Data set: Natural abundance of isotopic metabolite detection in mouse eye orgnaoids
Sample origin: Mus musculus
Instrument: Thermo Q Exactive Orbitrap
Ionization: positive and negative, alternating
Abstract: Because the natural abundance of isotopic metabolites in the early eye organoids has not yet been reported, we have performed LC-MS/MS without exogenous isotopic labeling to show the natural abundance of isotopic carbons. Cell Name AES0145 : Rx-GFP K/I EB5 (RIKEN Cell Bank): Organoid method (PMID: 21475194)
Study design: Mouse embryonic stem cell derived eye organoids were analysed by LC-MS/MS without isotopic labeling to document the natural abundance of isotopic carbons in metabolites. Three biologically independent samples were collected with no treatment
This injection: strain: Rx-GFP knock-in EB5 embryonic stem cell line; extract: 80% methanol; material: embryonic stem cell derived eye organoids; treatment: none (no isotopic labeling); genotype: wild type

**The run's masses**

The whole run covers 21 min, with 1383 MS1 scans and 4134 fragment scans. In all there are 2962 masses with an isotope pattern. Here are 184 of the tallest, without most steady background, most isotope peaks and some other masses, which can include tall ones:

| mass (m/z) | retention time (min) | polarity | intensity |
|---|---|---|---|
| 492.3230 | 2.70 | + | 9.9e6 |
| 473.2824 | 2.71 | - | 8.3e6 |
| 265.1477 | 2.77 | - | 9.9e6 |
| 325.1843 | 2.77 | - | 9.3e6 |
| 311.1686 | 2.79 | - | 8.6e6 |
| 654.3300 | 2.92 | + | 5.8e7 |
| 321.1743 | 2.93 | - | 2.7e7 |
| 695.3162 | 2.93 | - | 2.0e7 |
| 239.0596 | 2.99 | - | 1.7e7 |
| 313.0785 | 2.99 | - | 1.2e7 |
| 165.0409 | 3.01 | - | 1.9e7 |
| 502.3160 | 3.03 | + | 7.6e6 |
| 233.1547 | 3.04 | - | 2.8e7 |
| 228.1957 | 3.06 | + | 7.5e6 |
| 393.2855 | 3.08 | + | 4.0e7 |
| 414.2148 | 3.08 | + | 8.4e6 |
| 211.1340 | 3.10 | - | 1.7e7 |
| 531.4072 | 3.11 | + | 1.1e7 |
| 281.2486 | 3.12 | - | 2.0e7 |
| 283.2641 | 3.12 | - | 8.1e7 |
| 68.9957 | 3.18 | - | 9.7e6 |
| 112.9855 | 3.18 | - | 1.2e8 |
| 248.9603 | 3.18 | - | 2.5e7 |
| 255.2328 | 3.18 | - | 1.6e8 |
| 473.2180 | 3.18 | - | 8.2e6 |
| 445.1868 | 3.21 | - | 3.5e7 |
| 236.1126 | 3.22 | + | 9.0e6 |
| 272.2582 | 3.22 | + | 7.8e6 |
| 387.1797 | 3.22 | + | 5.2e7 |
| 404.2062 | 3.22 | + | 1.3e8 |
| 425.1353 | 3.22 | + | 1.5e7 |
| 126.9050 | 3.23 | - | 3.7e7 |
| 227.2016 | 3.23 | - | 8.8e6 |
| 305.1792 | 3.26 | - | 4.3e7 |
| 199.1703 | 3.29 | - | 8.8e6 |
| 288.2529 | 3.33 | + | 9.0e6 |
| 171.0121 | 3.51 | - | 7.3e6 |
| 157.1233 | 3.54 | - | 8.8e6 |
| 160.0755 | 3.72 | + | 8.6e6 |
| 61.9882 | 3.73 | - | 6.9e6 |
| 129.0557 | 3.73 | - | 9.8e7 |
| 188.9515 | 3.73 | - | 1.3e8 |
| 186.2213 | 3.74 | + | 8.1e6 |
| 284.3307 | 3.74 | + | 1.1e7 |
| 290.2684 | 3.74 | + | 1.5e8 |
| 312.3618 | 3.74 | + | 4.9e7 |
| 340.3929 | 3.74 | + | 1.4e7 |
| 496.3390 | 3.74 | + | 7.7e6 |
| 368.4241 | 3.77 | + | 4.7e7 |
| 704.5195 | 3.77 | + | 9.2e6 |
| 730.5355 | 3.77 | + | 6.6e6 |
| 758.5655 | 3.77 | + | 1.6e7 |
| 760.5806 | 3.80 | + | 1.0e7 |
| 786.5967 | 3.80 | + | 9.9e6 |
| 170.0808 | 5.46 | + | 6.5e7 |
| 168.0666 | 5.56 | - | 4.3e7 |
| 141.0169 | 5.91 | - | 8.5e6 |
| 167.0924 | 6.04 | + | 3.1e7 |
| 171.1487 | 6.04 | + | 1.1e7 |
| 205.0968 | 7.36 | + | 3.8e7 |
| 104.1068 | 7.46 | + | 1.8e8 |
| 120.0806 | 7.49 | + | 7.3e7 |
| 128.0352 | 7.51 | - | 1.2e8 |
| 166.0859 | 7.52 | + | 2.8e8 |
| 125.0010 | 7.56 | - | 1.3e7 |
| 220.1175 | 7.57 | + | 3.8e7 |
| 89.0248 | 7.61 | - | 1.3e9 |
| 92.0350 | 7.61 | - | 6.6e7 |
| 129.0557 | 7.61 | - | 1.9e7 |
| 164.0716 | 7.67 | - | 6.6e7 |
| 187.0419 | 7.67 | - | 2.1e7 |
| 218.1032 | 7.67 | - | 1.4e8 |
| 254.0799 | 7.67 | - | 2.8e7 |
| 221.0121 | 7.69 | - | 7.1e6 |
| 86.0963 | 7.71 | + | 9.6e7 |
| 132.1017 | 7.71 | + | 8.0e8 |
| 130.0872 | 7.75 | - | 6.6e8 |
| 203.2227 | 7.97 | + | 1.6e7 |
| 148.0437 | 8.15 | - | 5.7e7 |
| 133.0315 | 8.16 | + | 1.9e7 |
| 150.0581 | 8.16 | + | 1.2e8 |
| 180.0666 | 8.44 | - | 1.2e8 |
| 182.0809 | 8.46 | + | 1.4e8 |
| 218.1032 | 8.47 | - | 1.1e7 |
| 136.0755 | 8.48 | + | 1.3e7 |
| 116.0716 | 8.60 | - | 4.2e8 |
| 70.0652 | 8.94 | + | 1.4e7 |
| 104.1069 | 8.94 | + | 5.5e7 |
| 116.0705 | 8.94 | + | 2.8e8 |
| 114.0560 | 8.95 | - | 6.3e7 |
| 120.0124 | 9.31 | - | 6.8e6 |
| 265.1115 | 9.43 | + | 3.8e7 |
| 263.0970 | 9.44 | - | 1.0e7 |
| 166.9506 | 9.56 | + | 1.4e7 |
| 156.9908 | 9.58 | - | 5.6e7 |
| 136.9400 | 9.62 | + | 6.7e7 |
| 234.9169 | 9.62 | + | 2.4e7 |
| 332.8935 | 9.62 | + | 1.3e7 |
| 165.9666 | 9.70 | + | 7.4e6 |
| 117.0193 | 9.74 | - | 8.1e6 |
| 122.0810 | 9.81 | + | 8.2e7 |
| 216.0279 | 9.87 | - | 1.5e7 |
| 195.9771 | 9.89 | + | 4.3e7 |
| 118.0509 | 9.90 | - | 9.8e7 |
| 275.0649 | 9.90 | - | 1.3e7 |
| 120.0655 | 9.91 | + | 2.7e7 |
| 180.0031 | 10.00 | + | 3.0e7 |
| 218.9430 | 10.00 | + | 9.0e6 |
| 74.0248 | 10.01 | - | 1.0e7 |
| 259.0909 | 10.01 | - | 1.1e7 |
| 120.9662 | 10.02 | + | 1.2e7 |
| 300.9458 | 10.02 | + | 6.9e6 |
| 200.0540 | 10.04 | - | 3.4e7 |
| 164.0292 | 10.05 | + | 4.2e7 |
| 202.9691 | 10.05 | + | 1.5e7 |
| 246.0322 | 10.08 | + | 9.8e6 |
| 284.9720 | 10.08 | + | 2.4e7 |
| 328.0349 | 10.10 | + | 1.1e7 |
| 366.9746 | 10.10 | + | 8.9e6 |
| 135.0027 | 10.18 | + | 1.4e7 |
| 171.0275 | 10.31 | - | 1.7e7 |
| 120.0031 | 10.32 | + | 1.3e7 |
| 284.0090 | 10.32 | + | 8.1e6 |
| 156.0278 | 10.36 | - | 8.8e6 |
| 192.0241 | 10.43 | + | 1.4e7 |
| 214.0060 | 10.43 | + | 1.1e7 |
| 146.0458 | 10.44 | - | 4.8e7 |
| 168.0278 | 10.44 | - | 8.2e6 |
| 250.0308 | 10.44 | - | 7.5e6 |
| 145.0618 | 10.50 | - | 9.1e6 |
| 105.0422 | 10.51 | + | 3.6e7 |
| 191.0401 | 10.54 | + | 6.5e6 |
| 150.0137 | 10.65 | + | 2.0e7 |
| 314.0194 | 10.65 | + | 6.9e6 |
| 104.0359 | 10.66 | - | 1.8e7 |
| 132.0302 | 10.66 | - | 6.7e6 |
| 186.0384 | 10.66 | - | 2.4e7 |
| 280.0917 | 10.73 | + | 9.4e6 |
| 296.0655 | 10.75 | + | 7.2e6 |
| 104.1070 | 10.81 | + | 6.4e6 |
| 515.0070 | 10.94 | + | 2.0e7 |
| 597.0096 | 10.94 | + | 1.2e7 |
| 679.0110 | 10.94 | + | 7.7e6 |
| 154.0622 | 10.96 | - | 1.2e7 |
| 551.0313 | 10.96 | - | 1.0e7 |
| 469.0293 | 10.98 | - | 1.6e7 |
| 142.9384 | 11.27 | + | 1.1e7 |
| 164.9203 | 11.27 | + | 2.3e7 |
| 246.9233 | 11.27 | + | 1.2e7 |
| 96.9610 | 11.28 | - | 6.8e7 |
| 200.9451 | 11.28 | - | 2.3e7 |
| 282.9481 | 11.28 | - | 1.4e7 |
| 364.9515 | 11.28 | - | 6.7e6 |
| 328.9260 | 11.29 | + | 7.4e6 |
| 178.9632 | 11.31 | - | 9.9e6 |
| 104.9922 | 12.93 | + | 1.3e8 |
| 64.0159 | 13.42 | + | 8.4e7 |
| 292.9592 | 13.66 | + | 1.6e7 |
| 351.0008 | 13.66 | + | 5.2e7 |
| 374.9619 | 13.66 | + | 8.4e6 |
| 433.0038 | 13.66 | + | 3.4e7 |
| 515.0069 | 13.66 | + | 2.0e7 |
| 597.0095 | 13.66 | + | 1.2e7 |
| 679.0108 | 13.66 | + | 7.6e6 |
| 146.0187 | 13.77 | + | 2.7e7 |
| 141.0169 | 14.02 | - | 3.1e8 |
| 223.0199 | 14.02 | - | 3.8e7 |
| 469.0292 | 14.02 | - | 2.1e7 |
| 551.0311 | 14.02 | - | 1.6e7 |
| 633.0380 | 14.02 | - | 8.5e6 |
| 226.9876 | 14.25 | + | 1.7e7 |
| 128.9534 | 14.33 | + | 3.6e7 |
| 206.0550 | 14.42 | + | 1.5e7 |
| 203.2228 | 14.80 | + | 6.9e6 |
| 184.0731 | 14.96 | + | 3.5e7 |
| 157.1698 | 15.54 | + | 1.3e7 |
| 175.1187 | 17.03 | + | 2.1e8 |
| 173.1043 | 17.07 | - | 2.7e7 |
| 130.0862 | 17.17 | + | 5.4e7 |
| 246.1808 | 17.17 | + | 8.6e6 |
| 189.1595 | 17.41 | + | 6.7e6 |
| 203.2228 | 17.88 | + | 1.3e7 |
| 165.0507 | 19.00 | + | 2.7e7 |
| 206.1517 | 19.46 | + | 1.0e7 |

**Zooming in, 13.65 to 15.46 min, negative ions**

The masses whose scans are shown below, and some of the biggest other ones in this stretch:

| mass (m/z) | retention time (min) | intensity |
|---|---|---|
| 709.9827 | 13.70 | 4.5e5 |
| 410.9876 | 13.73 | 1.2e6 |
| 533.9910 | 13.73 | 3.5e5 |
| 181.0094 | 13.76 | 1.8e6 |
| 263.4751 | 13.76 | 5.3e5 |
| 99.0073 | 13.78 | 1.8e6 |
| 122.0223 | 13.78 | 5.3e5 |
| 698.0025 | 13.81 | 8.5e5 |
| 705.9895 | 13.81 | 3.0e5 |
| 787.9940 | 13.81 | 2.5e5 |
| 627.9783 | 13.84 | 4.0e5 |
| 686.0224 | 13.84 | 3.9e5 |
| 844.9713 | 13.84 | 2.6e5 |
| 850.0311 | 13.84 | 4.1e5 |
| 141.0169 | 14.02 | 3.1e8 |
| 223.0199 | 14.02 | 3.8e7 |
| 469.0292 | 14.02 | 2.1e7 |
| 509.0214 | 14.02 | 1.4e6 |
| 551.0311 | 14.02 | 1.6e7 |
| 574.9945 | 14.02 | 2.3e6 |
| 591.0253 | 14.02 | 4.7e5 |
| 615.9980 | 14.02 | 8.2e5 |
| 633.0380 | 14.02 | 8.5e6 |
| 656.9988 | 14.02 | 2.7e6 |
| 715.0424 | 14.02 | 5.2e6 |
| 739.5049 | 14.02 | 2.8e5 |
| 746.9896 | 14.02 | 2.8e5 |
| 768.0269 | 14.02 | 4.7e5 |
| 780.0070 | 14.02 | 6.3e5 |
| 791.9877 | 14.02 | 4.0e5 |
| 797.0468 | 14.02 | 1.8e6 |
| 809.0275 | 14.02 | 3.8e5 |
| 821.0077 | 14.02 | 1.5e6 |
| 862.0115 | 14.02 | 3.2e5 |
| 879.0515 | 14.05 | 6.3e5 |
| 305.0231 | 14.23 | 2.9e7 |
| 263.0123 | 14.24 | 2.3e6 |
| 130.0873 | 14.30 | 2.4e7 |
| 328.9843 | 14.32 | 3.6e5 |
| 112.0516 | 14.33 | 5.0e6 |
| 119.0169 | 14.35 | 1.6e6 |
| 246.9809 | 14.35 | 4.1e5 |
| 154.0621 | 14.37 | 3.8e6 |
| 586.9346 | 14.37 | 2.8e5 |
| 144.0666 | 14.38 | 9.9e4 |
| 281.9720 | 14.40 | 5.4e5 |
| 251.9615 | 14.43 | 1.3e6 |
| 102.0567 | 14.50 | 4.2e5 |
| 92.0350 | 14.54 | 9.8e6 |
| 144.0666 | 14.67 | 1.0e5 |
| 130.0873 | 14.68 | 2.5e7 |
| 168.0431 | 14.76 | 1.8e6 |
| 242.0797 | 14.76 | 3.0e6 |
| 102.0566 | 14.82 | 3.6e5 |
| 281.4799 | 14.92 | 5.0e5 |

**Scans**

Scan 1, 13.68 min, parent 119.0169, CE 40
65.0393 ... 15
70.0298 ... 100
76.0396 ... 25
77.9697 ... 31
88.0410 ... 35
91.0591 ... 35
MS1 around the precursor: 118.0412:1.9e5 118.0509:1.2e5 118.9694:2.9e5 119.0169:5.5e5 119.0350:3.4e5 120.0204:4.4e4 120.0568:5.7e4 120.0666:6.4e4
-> Not annotated. The spectrum may be mixed.

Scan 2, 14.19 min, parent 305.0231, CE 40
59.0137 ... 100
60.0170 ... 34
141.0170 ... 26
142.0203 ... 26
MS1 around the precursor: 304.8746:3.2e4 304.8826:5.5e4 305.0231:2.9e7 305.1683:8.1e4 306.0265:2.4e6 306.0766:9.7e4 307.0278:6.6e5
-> Probably not a sample metabolite as such: salt cluster ion, C8H12O8Na3-. Confidence 0.96.

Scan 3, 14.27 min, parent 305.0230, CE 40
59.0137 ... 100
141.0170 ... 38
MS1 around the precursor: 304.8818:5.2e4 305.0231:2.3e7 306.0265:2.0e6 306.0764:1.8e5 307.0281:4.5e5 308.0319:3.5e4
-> Probably not a sample metabolite as such: salt cluster ion, C8H12O8Na3-. Confidence 0.97.

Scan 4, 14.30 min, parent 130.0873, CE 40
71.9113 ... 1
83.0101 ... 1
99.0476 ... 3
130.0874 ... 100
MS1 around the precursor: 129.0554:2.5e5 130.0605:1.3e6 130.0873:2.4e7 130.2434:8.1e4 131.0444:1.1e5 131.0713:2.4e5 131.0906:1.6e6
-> Ion formula C6H12NO2-; adduct and structure open.

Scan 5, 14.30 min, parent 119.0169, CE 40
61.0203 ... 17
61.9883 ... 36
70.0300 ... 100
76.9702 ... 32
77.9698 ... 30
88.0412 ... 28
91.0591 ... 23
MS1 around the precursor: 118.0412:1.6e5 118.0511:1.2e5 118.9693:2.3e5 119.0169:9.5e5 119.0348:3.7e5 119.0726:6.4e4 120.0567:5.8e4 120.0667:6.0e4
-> Losses from the precursor: C3H6 to 76.9702.

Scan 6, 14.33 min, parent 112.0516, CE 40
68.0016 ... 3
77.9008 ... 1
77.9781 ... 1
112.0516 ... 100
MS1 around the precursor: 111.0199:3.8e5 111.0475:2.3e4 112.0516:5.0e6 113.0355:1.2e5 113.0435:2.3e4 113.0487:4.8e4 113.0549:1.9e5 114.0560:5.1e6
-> C4H6N3O-; most likely C4H7N3O as [M-H]-. No structure assigned. Confidence 0.90.
Peak assignments:
  112.0516 precursor
  68.0016 C2N2O-•

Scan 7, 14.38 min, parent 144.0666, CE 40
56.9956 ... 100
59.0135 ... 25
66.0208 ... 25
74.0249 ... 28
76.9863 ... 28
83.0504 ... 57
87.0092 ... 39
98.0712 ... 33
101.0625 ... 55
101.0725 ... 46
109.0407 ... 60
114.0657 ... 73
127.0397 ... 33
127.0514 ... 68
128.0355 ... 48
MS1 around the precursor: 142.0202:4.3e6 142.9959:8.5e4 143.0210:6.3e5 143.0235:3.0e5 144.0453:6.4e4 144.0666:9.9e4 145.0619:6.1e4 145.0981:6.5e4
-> Ion formula C6H10NO3-; adduct and structure open. Some main peaks are unassigned, so the spectrum may be mixed. The spectrum may be mixed.

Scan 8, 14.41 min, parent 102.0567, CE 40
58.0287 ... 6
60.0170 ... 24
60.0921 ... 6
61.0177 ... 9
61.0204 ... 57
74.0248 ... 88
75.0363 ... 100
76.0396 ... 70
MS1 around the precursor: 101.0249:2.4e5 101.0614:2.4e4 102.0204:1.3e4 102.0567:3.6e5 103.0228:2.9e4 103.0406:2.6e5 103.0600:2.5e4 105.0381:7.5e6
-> Losses from the precursor: C2H4 to 74.0248. By mass alone: 74.0248 C2H4NO2-. Possible markers: 74.0248 (glycinate).

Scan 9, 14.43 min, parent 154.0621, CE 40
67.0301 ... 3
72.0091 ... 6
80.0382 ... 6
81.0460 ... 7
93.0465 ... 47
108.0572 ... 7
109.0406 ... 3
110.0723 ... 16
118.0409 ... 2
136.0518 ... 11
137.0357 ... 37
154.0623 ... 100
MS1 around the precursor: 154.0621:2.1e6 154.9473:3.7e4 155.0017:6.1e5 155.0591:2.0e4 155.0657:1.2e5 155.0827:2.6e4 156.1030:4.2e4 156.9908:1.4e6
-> Level 2: histidine | C6H9N3O2 | [M-H]- | NC(Cc1cnc[nH]1)C(=O)O. (Organic acids and derivatives > Carboxylic acids and derivatives).
Peak assignments:
  154.0623 precursor
  137.0357 C6H5N2O2- (NH3 lost)
  136.0518 C6H6N3O- (H2O lost)
  118.0409 C6H4N3- (2 H2O lost)
  110.0723 C5H8N3- (CO2 lost)
  109.0406 C5H5N2O- (CH3NO lost)
  108.0572 C5H6N3- (CH2O2 lost)
  93.0465 C5H5N2- (CH3NO2 lost)
  81.0460 C4H5N2- (*Cc1cnc[nH]1)
  80.0382 C4H4N2-•
  72.0091 C2H2NO2- (C4H6N2 lost)
  67.0301 C3H3N2- (C3H5NO2 lost)

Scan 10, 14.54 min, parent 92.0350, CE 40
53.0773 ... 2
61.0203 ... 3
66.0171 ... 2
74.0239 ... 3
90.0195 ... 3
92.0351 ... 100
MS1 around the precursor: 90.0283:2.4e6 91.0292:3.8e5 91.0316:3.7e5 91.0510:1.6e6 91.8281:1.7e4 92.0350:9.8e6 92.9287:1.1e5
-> Tentative composition C2H6NO3-.

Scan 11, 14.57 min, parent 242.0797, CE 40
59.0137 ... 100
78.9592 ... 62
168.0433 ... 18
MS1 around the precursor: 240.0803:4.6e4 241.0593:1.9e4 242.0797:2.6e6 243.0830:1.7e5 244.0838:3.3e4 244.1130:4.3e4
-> Ion formula C7H17NO6P-; adduct and structure open. Confidence 0.95.
Peak assignments:
  168.0433 C4H11NO4P- (C3H6O2 lost)
  78.9592 O3P-
  59.0137 C2H3O2-

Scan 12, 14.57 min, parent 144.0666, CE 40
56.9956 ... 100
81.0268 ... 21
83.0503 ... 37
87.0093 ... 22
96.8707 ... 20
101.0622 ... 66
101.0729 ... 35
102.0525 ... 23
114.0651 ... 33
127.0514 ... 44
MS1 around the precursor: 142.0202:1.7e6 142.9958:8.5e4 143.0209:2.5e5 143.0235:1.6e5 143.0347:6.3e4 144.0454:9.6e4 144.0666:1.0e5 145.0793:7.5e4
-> Ion formula C6H10NO3-; adduct and structure open. Some main peaks are unassigned, so the spectrum may be mixed. The spectrum may be mixed.

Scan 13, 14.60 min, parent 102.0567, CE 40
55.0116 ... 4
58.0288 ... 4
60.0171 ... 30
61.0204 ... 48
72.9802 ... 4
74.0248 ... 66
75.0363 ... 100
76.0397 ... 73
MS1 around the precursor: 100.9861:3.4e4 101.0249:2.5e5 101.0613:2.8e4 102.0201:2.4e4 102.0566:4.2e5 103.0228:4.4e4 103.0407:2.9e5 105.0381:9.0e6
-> Losses from the precursor: C2H4 to 74.0248. By mass alone: 76.0397 C2H6NO2-, 74.0248 C2H4NO2-. Possible markers: 74.0248 (glycinate).

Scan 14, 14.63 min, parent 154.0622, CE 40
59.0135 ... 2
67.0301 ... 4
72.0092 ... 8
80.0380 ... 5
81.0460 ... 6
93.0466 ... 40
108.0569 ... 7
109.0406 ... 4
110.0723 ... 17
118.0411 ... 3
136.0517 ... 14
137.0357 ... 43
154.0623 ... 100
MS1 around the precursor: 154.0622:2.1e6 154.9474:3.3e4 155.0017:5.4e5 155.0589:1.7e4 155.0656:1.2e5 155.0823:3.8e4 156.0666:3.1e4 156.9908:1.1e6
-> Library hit: histidine; C6H9N3O2; [M-H]-; NC(Cc1cnc[nH]1)C(=O)O. No standard was run, so an isomer is possible. Class: Carboxylic acids and derivatives.
Peak assignments:
  154.0623 precursor
  137.0357 C6H5N2O2- (NH3 lost)
  136.0517 C6H6N3O- (H2O lost)
  118.0411 C6H4N3- (2 H2O lost)
  110.0723 C5H8N3- (CO2 lost)
  109.0406 C5H5N2O- (CH3NO lost)
  108.0569 C5H6N3- (CH2O2 lost)
  93.0466 C5H5N2- (CH3NO2 lost)
  81.0460 C4H5N2- (*Cc1cnc[nH]1)
  80.0380 C4H4N2-•
  72.0092 C2H2NO2- (C4H6N2 lost)
  67.0301 C3H3N2- (C3H5NO2 lost)

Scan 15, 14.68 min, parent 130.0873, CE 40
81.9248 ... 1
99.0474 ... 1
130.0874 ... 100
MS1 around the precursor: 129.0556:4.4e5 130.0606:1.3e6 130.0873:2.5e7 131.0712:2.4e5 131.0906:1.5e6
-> Ion formula C6H12NO2-; adduct and structure open. A better scan would help confirm this.

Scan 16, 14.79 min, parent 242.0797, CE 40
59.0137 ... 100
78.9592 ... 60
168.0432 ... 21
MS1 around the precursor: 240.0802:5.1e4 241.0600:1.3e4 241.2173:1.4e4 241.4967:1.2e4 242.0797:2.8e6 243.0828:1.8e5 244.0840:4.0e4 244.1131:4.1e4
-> Ion formula C7H17NO6P-; adduct and structure open. Confidence 0.95.
Peak assignments:
  168.0432 C4H11NO4P- (C3H6O2 lost)
  78.9592 O3P-
  59.0137 C2H3O2-

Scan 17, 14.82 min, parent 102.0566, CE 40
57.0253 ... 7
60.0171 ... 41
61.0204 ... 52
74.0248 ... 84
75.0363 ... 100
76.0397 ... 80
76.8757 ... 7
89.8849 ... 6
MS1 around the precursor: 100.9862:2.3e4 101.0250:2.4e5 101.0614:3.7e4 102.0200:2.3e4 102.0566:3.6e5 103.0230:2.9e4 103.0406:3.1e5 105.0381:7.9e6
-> Losses from the precursor: C2H4 to 74.0248. By mass alone: 74.0248 C2H4NO2-. Possible markers: 74.0248 (glycinate).

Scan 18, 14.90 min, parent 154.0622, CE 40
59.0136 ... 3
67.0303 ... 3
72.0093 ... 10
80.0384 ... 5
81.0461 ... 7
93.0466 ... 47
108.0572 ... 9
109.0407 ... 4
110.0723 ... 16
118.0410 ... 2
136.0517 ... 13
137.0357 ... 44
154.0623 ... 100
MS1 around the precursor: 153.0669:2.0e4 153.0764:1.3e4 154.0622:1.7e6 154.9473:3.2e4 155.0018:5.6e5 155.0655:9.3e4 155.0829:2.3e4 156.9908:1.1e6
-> Neutral formula C6H9N3O2 ([M-H]-); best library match histidine, SMILES NC(Cc1cnc[nH]1)C(=O)O. No standard was run, so an isomer is possible.
Peak assignments:
  154.0623 precursor
  137.0357 C6H5N2O2- (NH3 lost)
  136.0517 C6H6N3O- (H2O lost)
  118.0410 C6H4N3- (2 H2O lost)
  110.0723 C5H8N3- (CO2 lost)
  109.0407 C5H5N2O- (CH3NO lost)
  108.0572 C5H6N3- (CH2O2 lost)
  93.0466 C5H5N2- (CH3NO2 lost)
  81.0461 C4H5N2- (*Cc1cnc[nH]1)
  80.0384 C4H4N2-•
  72.0093 C2H2NO2- (C4H6N2 lost)
  67.0303 C3H3N2- (C3H5NO2 lost)

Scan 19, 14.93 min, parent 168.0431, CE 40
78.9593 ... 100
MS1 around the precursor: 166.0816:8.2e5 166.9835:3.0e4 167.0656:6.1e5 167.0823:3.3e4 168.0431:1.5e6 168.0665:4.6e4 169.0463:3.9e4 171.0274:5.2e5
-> This mass peaks at the same time as that of scan 11, whose fragments include this mass, so it may be a piece broken off in the ion source. From this scan alone: C4H11NO4P-; most likely C4H12NO4P as [M-H]-. No structure assigned. Confidence 0.97.
Peak assignments:
  78.9593 O3P- (C4H11NO lost)
Ranked candidates for C4H12NO4P [M-H]-:
  Demanyl phosphate, CN(C)CCOP(=O)(O)O (0.36)
  (2-amino-2-methylpropyl) dihydrogen phosphate, CC(C)(N)COP(=O)(O)O (0.05)
  2-aminoethyl ethyl hydrogen phosphate, CCOP(=O)(O)OCCN (in silico) (0.03)
  not listed (0.56)

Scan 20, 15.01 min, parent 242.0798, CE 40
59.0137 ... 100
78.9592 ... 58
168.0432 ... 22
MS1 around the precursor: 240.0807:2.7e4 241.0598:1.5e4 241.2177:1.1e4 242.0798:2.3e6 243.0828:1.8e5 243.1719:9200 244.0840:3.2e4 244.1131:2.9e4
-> Ion formula C7H17NO6P-; adduct and structure open. Confidence 0.95.
Peak assignments:
  168.0432 C4H11NO4P- (C3H6O2 lost)
  78.9592 O3P-
  59.0137 C2H3O2-

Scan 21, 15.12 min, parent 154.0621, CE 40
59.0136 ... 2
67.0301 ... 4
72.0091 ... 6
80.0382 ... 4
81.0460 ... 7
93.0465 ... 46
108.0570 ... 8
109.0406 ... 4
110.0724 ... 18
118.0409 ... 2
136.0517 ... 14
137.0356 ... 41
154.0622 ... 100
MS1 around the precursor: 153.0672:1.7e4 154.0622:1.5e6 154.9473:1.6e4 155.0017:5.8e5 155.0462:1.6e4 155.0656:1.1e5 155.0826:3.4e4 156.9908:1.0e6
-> histidine, C6H9N3O2, [M-H]-, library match (level 2). SMILES NC(Cc1cnc[nH]1)C(=O)O A positional isomer or stereoisomer could give the same spectrum. Compound class: Organic acids and derivatives > Carboxylic acids and derivatives.
Peak assignments:
  154.0622 precursor
  137.0356 C6H5N2O2- (NH3 lost)
  136.0517 C6H6N3O- (H2O lost)
  118.0409 C6H4N3- (2 H2O lost)
  110.0724 C5H8N3- (CO2 lost)
  109.0406 C5H5N2O- (CH3NO lost)
  108.0570 C5H6N3- (CH2O2 lost)
  93.0465 C5H5N2- (CH3NO2 lost)
  81.0460 C4H5N2- (*Cc1cnc[nH]1)
  72.0091 C2H2NO2- (C4H6N2 lost)
  67.0301 C3H3N2- (C3H5NO2 lost)

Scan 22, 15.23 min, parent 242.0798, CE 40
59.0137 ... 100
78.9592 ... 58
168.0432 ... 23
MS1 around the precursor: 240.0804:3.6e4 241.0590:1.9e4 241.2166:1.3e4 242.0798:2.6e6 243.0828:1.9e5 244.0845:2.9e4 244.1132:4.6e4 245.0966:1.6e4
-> Ion formula C7H17NO6P-; adduct and structure open. Confidence 0.95.
Peak assignments:
  168.0432 C4H11NO4P- (C3H6O2 lost)
  78.9592 O3P-
  59.0137 C2H3O2-

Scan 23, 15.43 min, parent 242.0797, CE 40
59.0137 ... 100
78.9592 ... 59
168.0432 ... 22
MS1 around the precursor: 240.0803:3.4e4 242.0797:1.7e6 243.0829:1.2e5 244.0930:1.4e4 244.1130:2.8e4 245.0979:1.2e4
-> Ion formula C7H17NO6P-; adduct and structure open. Confidence 0.95.
Peak assignments:
  168.0432 C4H11NO4P- (C3H6O2 lost)
  78.9592 O3P-
  59.0137 C2H3O2-

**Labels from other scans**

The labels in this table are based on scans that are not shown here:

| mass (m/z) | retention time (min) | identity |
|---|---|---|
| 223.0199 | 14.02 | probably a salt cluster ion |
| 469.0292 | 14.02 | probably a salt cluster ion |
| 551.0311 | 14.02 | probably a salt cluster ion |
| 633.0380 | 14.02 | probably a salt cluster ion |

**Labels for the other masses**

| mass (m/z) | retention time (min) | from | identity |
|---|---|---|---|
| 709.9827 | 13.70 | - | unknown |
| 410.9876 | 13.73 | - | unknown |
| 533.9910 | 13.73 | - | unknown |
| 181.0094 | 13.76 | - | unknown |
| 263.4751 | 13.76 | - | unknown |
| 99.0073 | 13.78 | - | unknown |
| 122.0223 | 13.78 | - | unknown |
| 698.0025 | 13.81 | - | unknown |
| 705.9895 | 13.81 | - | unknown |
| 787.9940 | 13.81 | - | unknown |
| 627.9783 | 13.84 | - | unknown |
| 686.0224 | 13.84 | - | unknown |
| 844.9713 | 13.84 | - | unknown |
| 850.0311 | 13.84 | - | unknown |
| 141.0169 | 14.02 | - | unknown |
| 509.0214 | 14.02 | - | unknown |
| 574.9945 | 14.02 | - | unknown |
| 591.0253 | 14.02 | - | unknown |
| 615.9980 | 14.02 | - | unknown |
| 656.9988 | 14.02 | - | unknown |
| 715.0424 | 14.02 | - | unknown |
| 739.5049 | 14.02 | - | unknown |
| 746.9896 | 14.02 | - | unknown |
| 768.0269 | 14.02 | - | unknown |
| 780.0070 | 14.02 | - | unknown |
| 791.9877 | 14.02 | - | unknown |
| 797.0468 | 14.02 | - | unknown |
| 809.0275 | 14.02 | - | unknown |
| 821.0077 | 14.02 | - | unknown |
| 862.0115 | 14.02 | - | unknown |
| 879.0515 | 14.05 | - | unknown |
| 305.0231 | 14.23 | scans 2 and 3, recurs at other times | probably a salt cluster ion (perhaps background, or a peak's tail) |
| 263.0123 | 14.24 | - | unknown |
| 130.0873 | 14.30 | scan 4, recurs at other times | probably C6H12NO2- (perhaps background, or a peak's tail) |
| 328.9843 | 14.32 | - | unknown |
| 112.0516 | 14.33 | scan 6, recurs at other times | probably C4H7N3O [M-H]- (perhaps background, or a peak's tail) |
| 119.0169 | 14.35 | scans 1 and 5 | unknown |
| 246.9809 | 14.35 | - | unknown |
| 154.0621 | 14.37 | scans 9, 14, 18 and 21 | putatively histidine, C6H9N3O2 [M-H]- |
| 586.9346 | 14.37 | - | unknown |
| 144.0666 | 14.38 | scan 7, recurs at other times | probably C6H10NO3- (the spectrum may be mixed) (perhaps background, or a peak's tail) |
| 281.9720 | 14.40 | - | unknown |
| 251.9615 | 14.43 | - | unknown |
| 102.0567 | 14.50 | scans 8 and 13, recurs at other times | unknown (perhaps background, or a peak's tail) |
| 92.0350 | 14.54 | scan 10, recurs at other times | tentatively C2H6NO3- (perhaps background, or a peak's tail) |
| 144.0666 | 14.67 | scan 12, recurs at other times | probably C6H10NO3- (the spectrum may be mixed) (perhaps background, or a peak's tail) |
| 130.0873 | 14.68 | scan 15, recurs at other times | probably C6H12NO2- (perhaps background, or a peak's tail) |
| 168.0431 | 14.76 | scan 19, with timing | C4H11NO4P-, probably an in-source fragment of the molecule that gives 242.0797 (C7H17NO6P-) |
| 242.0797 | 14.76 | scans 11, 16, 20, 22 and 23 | C7H17NO6P- |
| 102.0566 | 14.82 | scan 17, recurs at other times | unknown (perhaps background, or a peak's tail) |
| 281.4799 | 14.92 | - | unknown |